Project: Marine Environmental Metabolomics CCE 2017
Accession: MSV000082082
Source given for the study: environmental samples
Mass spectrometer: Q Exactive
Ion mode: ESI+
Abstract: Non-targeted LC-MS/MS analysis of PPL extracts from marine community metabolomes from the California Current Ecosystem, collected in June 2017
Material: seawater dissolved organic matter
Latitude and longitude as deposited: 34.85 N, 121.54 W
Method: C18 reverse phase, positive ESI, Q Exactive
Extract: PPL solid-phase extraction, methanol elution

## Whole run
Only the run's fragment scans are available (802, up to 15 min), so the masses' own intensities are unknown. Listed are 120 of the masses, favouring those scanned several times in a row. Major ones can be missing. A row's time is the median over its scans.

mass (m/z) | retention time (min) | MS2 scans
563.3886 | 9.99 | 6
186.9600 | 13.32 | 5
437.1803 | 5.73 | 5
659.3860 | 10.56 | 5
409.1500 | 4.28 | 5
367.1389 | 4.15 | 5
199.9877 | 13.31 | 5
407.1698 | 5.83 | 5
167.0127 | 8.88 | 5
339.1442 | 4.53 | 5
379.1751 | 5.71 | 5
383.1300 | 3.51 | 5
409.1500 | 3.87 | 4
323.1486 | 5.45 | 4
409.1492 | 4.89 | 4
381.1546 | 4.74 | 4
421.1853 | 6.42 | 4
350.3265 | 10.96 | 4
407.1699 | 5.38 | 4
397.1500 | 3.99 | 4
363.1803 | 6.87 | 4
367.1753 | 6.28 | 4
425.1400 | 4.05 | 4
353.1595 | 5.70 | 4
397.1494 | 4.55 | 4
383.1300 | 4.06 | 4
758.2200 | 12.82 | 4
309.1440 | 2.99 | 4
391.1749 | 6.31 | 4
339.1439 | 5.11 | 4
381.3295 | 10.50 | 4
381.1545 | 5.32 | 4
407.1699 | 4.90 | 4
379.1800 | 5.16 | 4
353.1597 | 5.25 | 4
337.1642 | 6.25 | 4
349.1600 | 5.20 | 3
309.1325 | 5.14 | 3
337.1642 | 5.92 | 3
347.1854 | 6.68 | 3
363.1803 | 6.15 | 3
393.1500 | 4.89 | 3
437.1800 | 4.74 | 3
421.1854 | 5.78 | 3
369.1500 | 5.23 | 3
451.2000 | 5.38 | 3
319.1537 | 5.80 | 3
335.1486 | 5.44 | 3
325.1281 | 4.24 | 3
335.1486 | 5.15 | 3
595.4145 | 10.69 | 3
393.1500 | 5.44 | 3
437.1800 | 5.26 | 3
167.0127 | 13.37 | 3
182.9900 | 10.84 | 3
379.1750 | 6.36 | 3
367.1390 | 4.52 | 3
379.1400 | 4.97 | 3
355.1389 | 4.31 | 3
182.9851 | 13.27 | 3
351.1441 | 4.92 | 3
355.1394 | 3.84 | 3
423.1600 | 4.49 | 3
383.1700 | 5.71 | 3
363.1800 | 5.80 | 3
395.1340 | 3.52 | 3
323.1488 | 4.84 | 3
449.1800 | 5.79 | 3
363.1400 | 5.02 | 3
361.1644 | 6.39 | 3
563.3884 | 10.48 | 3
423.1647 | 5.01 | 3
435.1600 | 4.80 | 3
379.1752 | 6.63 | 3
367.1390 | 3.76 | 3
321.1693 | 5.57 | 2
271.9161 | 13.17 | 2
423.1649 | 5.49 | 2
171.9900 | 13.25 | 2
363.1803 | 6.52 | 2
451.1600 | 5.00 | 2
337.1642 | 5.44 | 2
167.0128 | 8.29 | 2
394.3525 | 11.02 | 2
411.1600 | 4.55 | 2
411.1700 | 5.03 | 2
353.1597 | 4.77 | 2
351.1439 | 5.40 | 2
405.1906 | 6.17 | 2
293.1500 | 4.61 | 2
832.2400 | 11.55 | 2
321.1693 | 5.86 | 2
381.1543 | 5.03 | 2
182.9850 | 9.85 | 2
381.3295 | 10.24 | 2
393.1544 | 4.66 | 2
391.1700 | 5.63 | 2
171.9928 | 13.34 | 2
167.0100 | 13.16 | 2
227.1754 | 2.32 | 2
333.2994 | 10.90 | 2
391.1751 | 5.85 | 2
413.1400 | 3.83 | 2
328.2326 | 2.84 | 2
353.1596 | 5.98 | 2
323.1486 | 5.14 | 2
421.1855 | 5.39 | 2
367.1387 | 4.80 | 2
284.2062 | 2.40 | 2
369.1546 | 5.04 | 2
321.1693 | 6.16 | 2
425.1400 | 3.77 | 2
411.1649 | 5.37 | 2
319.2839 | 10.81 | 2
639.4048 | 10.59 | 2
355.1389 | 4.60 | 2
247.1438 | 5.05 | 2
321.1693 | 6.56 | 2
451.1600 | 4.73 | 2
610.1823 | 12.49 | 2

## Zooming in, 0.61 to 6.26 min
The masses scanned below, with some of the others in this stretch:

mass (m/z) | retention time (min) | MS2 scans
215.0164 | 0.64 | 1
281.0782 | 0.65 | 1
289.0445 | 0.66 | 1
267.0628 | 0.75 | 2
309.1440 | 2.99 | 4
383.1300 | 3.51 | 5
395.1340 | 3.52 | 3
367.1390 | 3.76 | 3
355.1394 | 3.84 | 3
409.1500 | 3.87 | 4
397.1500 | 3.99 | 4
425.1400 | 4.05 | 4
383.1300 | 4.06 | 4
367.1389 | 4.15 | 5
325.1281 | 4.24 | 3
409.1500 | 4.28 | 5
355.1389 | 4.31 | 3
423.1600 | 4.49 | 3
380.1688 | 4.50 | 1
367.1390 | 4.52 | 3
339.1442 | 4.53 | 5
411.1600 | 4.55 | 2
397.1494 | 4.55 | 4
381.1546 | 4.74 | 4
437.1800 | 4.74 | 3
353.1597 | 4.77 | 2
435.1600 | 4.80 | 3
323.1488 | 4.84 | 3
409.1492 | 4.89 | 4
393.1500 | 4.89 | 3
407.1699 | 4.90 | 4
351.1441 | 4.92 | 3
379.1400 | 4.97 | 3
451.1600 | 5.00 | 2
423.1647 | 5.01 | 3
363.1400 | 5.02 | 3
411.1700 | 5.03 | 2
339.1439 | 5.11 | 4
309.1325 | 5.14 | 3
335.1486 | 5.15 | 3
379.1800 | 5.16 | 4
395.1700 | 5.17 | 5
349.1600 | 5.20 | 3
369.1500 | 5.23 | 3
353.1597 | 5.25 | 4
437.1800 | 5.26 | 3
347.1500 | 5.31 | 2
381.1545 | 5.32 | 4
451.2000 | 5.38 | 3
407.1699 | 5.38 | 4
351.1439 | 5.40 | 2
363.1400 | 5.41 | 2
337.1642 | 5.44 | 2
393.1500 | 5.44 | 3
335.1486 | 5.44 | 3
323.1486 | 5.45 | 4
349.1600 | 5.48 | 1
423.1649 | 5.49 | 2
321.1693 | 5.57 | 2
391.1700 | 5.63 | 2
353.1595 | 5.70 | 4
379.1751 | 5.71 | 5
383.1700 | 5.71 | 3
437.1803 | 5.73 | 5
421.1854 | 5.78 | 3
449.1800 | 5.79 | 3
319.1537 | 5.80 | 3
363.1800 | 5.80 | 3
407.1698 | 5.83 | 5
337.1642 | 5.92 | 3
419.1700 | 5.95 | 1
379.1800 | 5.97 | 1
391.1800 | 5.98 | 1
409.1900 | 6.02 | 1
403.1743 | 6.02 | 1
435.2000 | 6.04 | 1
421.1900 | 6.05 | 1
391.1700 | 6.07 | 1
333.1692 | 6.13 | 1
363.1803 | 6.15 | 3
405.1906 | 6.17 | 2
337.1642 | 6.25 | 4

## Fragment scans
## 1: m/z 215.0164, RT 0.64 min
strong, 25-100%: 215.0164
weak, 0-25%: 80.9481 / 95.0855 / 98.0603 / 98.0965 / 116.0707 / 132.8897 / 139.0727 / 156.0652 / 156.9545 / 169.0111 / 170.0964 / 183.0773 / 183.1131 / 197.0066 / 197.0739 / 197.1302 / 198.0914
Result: Ion C6H8NaO7+, likely [M+Na]+ of C6H8O7; structure open.

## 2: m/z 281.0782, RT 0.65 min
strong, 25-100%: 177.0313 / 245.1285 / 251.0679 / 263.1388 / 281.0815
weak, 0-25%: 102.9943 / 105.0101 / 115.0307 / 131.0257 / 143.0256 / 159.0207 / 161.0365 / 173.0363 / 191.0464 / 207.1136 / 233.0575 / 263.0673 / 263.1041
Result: Probably not a sample metabolite as such: calcium adduct ion, CaC8H19NO7+.

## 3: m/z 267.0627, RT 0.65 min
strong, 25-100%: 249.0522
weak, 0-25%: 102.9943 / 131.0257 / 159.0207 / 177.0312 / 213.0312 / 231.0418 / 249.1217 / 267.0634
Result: Tentatively 3-[bis(2-carboxyethyl)phosphoryl]propanoic acid, O=C(O)CCP(=O)(CCC(=O)O)CCC(=O)O (C9H15O7P, [M+H]+). Class: Carboxylic acids and derivatives.
Ranked candidates for C9H15O7P [M+H]+:
  3-[bis(2-carboxyethyl)phosphoryl]propanoic acid, O=C(O)CCP(=O)(CCC(=O)O)CCC(=O)O: 54%
  not listed: 46%
Peaks:
  267.0634 precursor
  249.0522 C9H14O6P+
  231.0418 C9H12O5P+
  213.0312 C9H10O4P+
  177.0312 C6H10O4P+
  159.0207 C6H8O3P+

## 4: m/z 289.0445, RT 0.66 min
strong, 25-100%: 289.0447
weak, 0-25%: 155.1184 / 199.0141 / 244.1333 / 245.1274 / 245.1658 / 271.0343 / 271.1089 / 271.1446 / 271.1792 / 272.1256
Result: Ion C9H15NaO7P+, likely [M+Na]+ of C9H15O7P; structure open. Class: Carboxylic acids and derivatives. Another ion of the same compound would help confirm this.
Peaks:
  289.0447 precursor
  271.0343 C9H13NaO6P+
  199.0141 C6H9NaO4P+

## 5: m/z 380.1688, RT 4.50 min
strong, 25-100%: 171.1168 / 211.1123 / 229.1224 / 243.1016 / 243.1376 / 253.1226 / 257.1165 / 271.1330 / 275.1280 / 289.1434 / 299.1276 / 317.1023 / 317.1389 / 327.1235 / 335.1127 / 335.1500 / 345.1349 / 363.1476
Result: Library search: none. No confident formula. Small ions: 171.1168 C13H15+.

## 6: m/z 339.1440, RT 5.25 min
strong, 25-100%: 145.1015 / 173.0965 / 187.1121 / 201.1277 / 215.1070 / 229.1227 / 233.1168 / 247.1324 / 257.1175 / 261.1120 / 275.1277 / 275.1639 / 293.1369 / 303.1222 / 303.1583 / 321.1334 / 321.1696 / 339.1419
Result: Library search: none. No confident formula. Mass differences fit H2O to 321.1334, 2 H2O to 303.1222, CH2O2 + H2O to 275.1277. Small ions: 145.1015 C11H13+.

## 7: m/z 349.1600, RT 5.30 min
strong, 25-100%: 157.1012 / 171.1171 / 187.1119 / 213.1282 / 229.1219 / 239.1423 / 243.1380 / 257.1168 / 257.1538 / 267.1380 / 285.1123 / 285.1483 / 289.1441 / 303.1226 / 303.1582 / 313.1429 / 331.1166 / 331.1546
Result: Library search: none. No confident formula. Small ions: 171.1171 C13H15+.

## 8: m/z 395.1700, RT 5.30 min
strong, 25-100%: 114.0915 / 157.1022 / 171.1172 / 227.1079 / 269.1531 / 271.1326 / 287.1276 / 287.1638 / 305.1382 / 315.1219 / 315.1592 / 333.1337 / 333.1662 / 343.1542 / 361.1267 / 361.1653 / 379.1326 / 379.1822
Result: Ion C20H27O8+, likely [M+H]+ of C20H26O8; structure open.
Peaks:
  333.1337 C18H21O6+
  315.1592 C19H23O4+
  315.1219 C18H19O5+
  305.1382 C17H21O5+
  287.1638 C18H23O3+
  287.1276 C17H19O4+
  271.1326 C17H19O3+
  269.1531 C18H21O2+
  171.1172 C13H15+

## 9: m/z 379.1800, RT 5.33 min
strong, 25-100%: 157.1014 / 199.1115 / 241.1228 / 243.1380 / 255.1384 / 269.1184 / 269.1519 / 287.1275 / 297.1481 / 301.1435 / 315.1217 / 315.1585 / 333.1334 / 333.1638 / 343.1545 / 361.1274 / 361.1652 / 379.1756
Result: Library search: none. No confident formula.

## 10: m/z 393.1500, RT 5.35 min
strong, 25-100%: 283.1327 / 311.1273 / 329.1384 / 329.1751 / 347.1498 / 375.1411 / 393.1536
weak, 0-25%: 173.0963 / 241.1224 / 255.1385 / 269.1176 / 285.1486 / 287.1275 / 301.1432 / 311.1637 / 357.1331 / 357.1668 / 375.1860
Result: Probably not a sample metabolite as such: calcium adduct ion, CaC15H31NO6S+.

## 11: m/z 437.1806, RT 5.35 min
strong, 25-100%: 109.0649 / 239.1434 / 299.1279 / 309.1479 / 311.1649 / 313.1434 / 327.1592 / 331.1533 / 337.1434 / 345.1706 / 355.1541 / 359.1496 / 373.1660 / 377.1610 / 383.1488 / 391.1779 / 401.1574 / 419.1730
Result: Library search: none. No confident formula. Mass differences fit 3 H2O to 383.1488, C2H4O2 to 377.1610, CH2O2 + H2O to 373.1660. Small ions: 109.0649 C7H9O+.

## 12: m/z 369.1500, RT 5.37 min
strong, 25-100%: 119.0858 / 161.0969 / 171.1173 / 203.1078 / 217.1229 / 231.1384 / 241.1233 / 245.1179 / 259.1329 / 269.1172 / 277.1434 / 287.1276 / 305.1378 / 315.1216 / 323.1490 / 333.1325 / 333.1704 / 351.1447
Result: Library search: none. No confident formula. Small ions: 171.1173 C13H15+, 119.0858 C9H11+.

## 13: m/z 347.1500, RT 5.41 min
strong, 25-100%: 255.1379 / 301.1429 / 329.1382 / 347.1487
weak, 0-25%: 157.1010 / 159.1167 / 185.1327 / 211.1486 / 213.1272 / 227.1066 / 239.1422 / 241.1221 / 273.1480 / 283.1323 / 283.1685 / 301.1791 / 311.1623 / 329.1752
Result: Ion C19H23O6+, likely [M+H]+ of C19H22O6; structure open.
Ranked candidates for C19H22O6 [M+H]+:
  Gibberellic acid, C=C1CC23CC1(O)CCC2C12C=CC(O)C(C)(C(=O)O1)C2C3C(=O)O: 17%
  Ponalactone A, CC(C)C1OC(=O)C=C2C1=CC1OC(=O)C3(C)C(O)C4OC4C2(C)C13: 6%
  not listed: 77%
Peaks:
  347.1487 precursor
  329.1382 C19H21O5+
  301.1429 C18H21O4+
  283.1323 C18H19O3+
  273.1480 C17H21O3+
  255.1379 C17H19O2+
  241.1221 C16H17O2+
  239.1422 C17H19O+
  227.1066 C15H15O2+
  213.1272 C15H17O+
  211.1486 C16H19+
  185.1327 C14H17+
  159.1167 C12H15+

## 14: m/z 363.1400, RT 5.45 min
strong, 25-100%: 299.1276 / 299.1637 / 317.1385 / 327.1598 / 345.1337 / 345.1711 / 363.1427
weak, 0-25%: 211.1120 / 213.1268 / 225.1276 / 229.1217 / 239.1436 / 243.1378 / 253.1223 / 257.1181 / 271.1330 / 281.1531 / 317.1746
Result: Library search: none. No confident formula.

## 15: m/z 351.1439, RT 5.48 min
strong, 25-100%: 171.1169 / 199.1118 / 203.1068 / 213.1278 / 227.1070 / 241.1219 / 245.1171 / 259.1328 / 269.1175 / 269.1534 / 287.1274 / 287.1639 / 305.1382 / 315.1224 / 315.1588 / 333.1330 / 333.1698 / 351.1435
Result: Ion C18H23O7+, likely [M+H]+ of C18H22O7; structure open.
Peaks:
  351.1435 precursor
  333.1330 C18H21O6+
  315.1224 C18H19O5+
  305.1382 C17H21O5+
  287.1274 C17H19O4+
  269.1175 C17H17O3+
  259.1328 C16H19O3+
  245.1171 C15H17O3+
  241.1219 C16H17O2+
  227.1070 C15H15O2+
  213.1278 C15H17O+
  203.1068 C13H15O2+
  199.1118 C14H15O+
  171.1169 C13H15+

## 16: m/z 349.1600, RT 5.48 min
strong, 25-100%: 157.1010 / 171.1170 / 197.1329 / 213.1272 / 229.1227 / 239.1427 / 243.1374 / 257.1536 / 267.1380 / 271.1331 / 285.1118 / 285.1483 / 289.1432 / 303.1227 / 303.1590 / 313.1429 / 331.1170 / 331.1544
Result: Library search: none. No confident formula. Small ions: 171.1170 C13H15+.

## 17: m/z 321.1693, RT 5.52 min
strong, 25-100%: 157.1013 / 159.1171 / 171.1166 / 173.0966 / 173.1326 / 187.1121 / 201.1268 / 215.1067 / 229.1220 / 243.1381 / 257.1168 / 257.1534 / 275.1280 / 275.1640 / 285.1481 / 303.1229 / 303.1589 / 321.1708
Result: Ion C18H25O5+, likely [M+H]+ of C18H24O5; structure open.
Peaks:
  321.1708 precursor
  303.1589 C18H23O4+
  285.1481 C18H21O3+
  275.1640 C17H23O3+
  275.1280 C16H19O4+
  257.1534 C17H21O2+
  257.1168 C16H17O3+
  243.1381 C16H19O2+
  229.1220 C15H17O2+
  215.1067 C14H15O2+
  201.1268 C14H17O+
  187.1121 C13H15O+
  173.1326 C13H17+
  171.1166 C13H15+
  159.1171 C12H15+

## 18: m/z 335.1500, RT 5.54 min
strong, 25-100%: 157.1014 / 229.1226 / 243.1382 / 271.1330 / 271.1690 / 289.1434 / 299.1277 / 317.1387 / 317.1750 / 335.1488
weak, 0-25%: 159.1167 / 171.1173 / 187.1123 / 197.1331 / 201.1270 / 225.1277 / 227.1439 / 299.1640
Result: Ion C18H23O6+, likely [M+H]+ of C18H22O6; structure open.
Peaks:
  335.1488 precursor
  317.1387 C18H21O5+
  299.1277 C18H19O4+
  289.1434 C17H21O4+
  271.1330 C17H19O3+
  243.1382 C16H19O2+
  229.1226 C15H17O2+
  227.1439 C16H19O+
  225.1277 C16H17O+
  201.1270 C14H17O+
  197.1331 C15H17+
  187.1123 C13H15O+
  171.1173 C13H15+
  159.1167 C12H15+

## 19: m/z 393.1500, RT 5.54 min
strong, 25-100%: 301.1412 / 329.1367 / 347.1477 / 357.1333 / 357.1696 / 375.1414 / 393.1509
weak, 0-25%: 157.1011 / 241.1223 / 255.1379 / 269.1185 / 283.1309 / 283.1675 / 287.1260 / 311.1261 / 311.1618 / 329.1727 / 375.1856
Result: Probably not a sample metabolite as such: calcium adduct ion, CaC15H31NO6S+.

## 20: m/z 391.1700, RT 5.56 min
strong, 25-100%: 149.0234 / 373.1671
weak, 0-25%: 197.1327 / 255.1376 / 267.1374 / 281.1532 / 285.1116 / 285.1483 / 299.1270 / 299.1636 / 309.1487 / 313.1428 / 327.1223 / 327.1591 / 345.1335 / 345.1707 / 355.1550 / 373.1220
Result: Probably not a sample metabolite as such: calcium adduct ion, CaC16H33NO5S+.

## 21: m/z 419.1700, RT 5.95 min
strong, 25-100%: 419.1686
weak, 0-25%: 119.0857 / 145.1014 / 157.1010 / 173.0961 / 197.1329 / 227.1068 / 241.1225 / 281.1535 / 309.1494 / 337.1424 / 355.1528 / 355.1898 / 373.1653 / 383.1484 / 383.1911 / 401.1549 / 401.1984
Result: Ion formula C22H27O8+; adduct and structure open.
Peaks:
  419.1686 precursor
  383.1484 C22H23O6+
  373.1653 C21H25O6+
  309.1494 C20H21O3+
  281.1535 C19H21O2+
  241.1225 C16H17O2+
  227.1068 C15H15O2+
  197.1329 C15H17+
  145.1014 C11H13+
  119.0857 C9H11+

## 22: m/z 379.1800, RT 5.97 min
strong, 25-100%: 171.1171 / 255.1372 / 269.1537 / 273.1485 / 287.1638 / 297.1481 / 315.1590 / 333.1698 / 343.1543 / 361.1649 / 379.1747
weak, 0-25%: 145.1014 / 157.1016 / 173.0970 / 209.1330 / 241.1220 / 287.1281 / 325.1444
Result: Probably not a sample metabolite as such: calcium adduct ion, CaC16H34NO4Cl+.

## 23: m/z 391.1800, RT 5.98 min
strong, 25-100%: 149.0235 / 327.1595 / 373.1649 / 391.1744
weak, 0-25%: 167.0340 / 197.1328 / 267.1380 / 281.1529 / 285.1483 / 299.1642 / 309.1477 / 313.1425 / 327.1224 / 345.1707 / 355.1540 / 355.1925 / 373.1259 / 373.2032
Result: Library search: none. No confident formula.

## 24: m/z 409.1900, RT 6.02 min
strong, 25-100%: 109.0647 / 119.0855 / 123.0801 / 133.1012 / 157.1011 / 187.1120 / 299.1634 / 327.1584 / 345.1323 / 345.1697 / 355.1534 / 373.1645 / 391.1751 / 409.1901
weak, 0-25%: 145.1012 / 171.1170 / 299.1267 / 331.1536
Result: Probably not a sample metabolite as such: calcium adduct ion, CaC17H36NO5Cl+.

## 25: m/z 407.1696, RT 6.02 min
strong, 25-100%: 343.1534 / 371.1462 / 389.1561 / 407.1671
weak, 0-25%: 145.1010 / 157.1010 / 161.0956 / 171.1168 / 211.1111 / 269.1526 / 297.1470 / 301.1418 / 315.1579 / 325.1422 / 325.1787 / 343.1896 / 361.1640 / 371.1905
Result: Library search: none. No confident formula. Mass differences fit CH2O2 to 361.1640, CH2O2 + H2O to 343.1534. Small ions: 171.1168 C13H15+, 145.1010 C11H13+.

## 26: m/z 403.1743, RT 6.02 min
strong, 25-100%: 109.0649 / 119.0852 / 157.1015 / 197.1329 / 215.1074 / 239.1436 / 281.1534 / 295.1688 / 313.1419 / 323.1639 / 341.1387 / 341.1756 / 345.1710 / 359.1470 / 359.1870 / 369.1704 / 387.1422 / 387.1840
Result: Reads as metal adduct ion.

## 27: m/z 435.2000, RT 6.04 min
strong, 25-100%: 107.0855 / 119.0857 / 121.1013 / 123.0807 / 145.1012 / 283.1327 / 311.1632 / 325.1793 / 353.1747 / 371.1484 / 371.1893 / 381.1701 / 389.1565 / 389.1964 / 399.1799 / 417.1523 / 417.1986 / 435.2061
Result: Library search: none. No confident formula. Mass differences fit 2 H2O to 399.1799. Small ions: 145.1012 C11H13+, 123.0807 C8H11O+, 121.1013 C9H13+, 119.0857 C9H11+, 107.0855 C8H11+.

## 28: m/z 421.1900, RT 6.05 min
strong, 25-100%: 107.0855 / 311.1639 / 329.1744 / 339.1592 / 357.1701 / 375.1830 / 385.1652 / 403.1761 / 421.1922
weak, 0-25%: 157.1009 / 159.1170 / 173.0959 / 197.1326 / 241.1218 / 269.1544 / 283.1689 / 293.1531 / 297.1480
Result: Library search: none. No confident formula. Small ions: 159.1170 C12H15+, 107.0855 C8H11+.

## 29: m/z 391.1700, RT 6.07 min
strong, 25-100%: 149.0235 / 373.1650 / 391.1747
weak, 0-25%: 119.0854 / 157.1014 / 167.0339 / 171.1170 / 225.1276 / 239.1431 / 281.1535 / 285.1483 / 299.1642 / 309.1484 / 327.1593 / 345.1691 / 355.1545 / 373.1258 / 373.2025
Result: Probably not a sample metabolite as such: calcium adduct ion, CaC16H33NO5S+.

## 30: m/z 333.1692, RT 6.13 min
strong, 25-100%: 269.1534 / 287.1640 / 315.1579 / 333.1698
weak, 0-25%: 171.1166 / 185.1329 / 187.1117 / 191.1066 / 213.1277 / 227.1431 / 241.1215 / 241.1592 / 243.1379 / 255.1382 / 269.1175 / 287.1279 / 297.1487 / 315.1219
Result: Ion formula C19H25O5+; adduct and structure open.
Peaks:
  333.1698 precursor
  297.1487 C19H21O3+
  287.1640 C18H23O3+
  287.1279 C17H19O4+
  269.1534 C18H21O2+
  269.1175 C17H17O3+
  255.1382 C17H19O2+
  243.1379 C16H19O2+
  241.1592 C17H21O+
  241.1215 C16H17O2+
  227.1431 C16H19O+
  213.1277 C15H17O+
  191.1066 C12H15O2+
  187.1117 C13H15O+
  185.1329 C14H17+
  171.1166 C13H15+

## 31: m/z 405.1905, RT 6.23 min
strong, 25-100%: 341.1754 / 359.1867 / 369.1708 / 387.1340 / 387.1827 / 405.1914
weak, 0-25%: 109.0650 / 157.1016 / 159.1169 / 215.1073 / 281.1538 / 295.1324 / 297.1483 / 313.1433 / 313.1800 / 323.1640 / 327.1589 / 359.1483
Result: Ion C22H29O7+, likely [M+H]+ of C22H28O7; structure open.
Peaks:
  405.1914 precursor
  369.1708 C22H25O5+
  359.1867 C21H27O5+
  359.1483 C20H23O6+
  341.1754 C21H25O4+
  327.1589 C20H23O4+
  323.1640 C21H23O3+
  313.1800 C20H25O3+
  313.1433 C19H21O4+
  297.1483 C19H21O3+
  295.1324 C19H19O3+
  281.1538 C19H21O2+
  215.1073 C14H15O2+
  159.1169 C12H15+
  109.0650 C7H9O+

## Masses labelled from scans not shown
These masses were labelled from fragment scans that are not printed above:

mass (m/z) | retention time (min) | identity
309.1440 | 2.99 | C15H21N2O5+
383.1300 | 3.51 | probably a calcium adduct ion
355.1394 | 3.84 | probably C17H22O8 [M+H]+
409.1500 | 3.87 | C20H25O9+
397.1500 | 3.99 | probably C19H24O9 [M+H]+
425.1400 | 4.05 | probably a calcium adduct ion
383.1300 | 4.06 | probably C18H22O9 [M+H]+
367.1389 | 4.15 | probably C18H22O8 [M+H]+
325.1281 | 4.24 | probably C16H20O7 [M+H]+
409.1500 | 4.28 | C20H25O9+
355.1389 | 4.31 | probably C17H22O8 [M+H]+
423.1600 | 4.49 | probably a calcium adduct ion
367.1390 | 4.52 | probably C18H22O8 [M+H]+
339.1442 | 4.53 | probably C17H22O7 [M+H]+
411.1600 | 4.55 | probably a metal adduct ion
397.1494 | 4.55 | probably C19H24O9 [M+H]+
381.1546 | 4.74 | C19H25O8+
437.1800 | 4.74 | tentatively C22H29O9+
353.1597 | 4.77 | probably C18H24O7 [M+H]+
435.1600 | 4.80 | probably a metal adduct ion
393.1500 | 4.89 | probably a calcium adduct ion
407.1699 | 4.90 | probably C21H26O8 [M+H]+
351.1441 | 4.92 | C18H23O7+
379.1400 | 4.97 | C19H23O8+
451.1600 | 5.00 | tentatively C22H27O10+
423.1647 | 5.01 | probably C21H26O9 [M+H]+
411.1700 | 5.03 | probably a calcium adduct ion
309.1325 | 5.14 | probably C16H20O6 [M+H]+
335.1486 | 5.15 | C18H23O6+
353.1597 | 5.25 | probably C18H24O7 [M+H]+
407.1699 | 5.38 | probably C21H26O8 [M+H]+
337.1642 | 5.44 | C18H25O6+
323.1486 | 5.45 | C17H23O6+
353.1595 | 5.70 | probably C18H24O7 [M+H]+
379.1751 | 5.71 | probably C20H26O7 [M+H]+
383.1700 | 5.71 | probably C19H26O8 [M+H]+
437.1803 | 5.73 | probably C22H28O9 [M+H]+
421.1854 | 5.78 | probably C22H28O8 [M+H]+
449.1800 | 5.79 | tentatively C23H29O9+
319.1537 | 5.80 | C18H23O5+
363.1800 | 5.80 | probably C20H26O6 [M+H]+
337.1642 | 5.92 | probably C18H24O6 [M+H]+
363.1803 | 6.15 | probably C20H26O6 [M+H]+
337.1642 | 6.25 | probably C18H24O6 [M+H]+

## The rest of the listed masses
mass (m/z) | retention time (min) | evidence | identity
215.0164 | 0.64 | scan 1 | probably C6H8O7 [M+Na]+
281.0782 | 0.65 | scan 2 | probably a calcium adduct ion
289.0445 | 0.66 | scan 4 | probably C9H15O7P [M+Na]+
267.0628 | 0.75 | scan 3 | tentatively 3-[bis(2-carboxyethyl)phosphoryl]propanoic acid, C9H15O7P [M+H]+
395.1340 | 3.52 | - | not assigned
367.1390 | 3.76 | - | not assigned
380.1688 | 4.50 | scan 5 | not assigned
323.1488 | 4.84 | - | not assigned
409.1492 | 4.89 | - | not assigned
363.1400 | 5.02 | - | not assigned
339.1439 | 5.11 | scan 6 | not assigned
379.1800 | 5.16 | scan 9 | not assigned
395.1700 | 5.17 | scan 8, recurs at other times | probably C20H26O8 [M+H]+ (perhaps background, or a peak's tail)
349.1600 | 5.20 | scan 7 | not assigned
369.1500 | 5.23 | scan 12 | not assigned
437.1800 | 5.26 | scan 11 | not assigned
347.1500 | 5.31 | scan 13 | probably C19H22O6 [M+H]+
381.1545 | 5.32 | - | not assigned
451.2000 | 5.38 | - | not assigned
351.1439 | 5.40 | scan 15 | probably C18H22O7 [M+H]+
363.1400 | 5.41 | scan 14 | not assigned
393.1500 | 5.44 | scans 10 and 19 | probably a calcium adduct ion
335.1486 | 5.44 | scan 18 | probably C18H22O6 [M+H]+
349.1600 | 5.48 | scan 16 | not assigned
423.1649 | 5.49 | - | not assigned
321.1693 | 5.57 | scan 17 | probably C18H24O5 [M+H]+
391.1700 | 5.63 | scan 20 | probably a calcium adduct ion
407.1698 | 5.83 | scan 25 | not assigned
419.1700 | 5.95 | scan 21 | C22H27O8+
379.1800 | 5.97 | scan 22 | probably a calcium adduct ion
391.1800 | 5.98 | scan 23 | not assigned
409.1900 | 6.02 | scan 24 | probably a calcium adduct ion
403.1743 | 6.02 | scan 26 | probably a metal adduct ion
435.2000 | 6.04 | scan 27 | not assigned
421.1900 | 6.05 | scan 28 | not assigned
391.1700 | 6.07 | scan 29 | probably a calcium adduct ion
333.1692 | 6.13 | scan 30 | C19H25O5+
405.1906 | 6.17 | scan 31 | probably C22H28O7 [M+H]+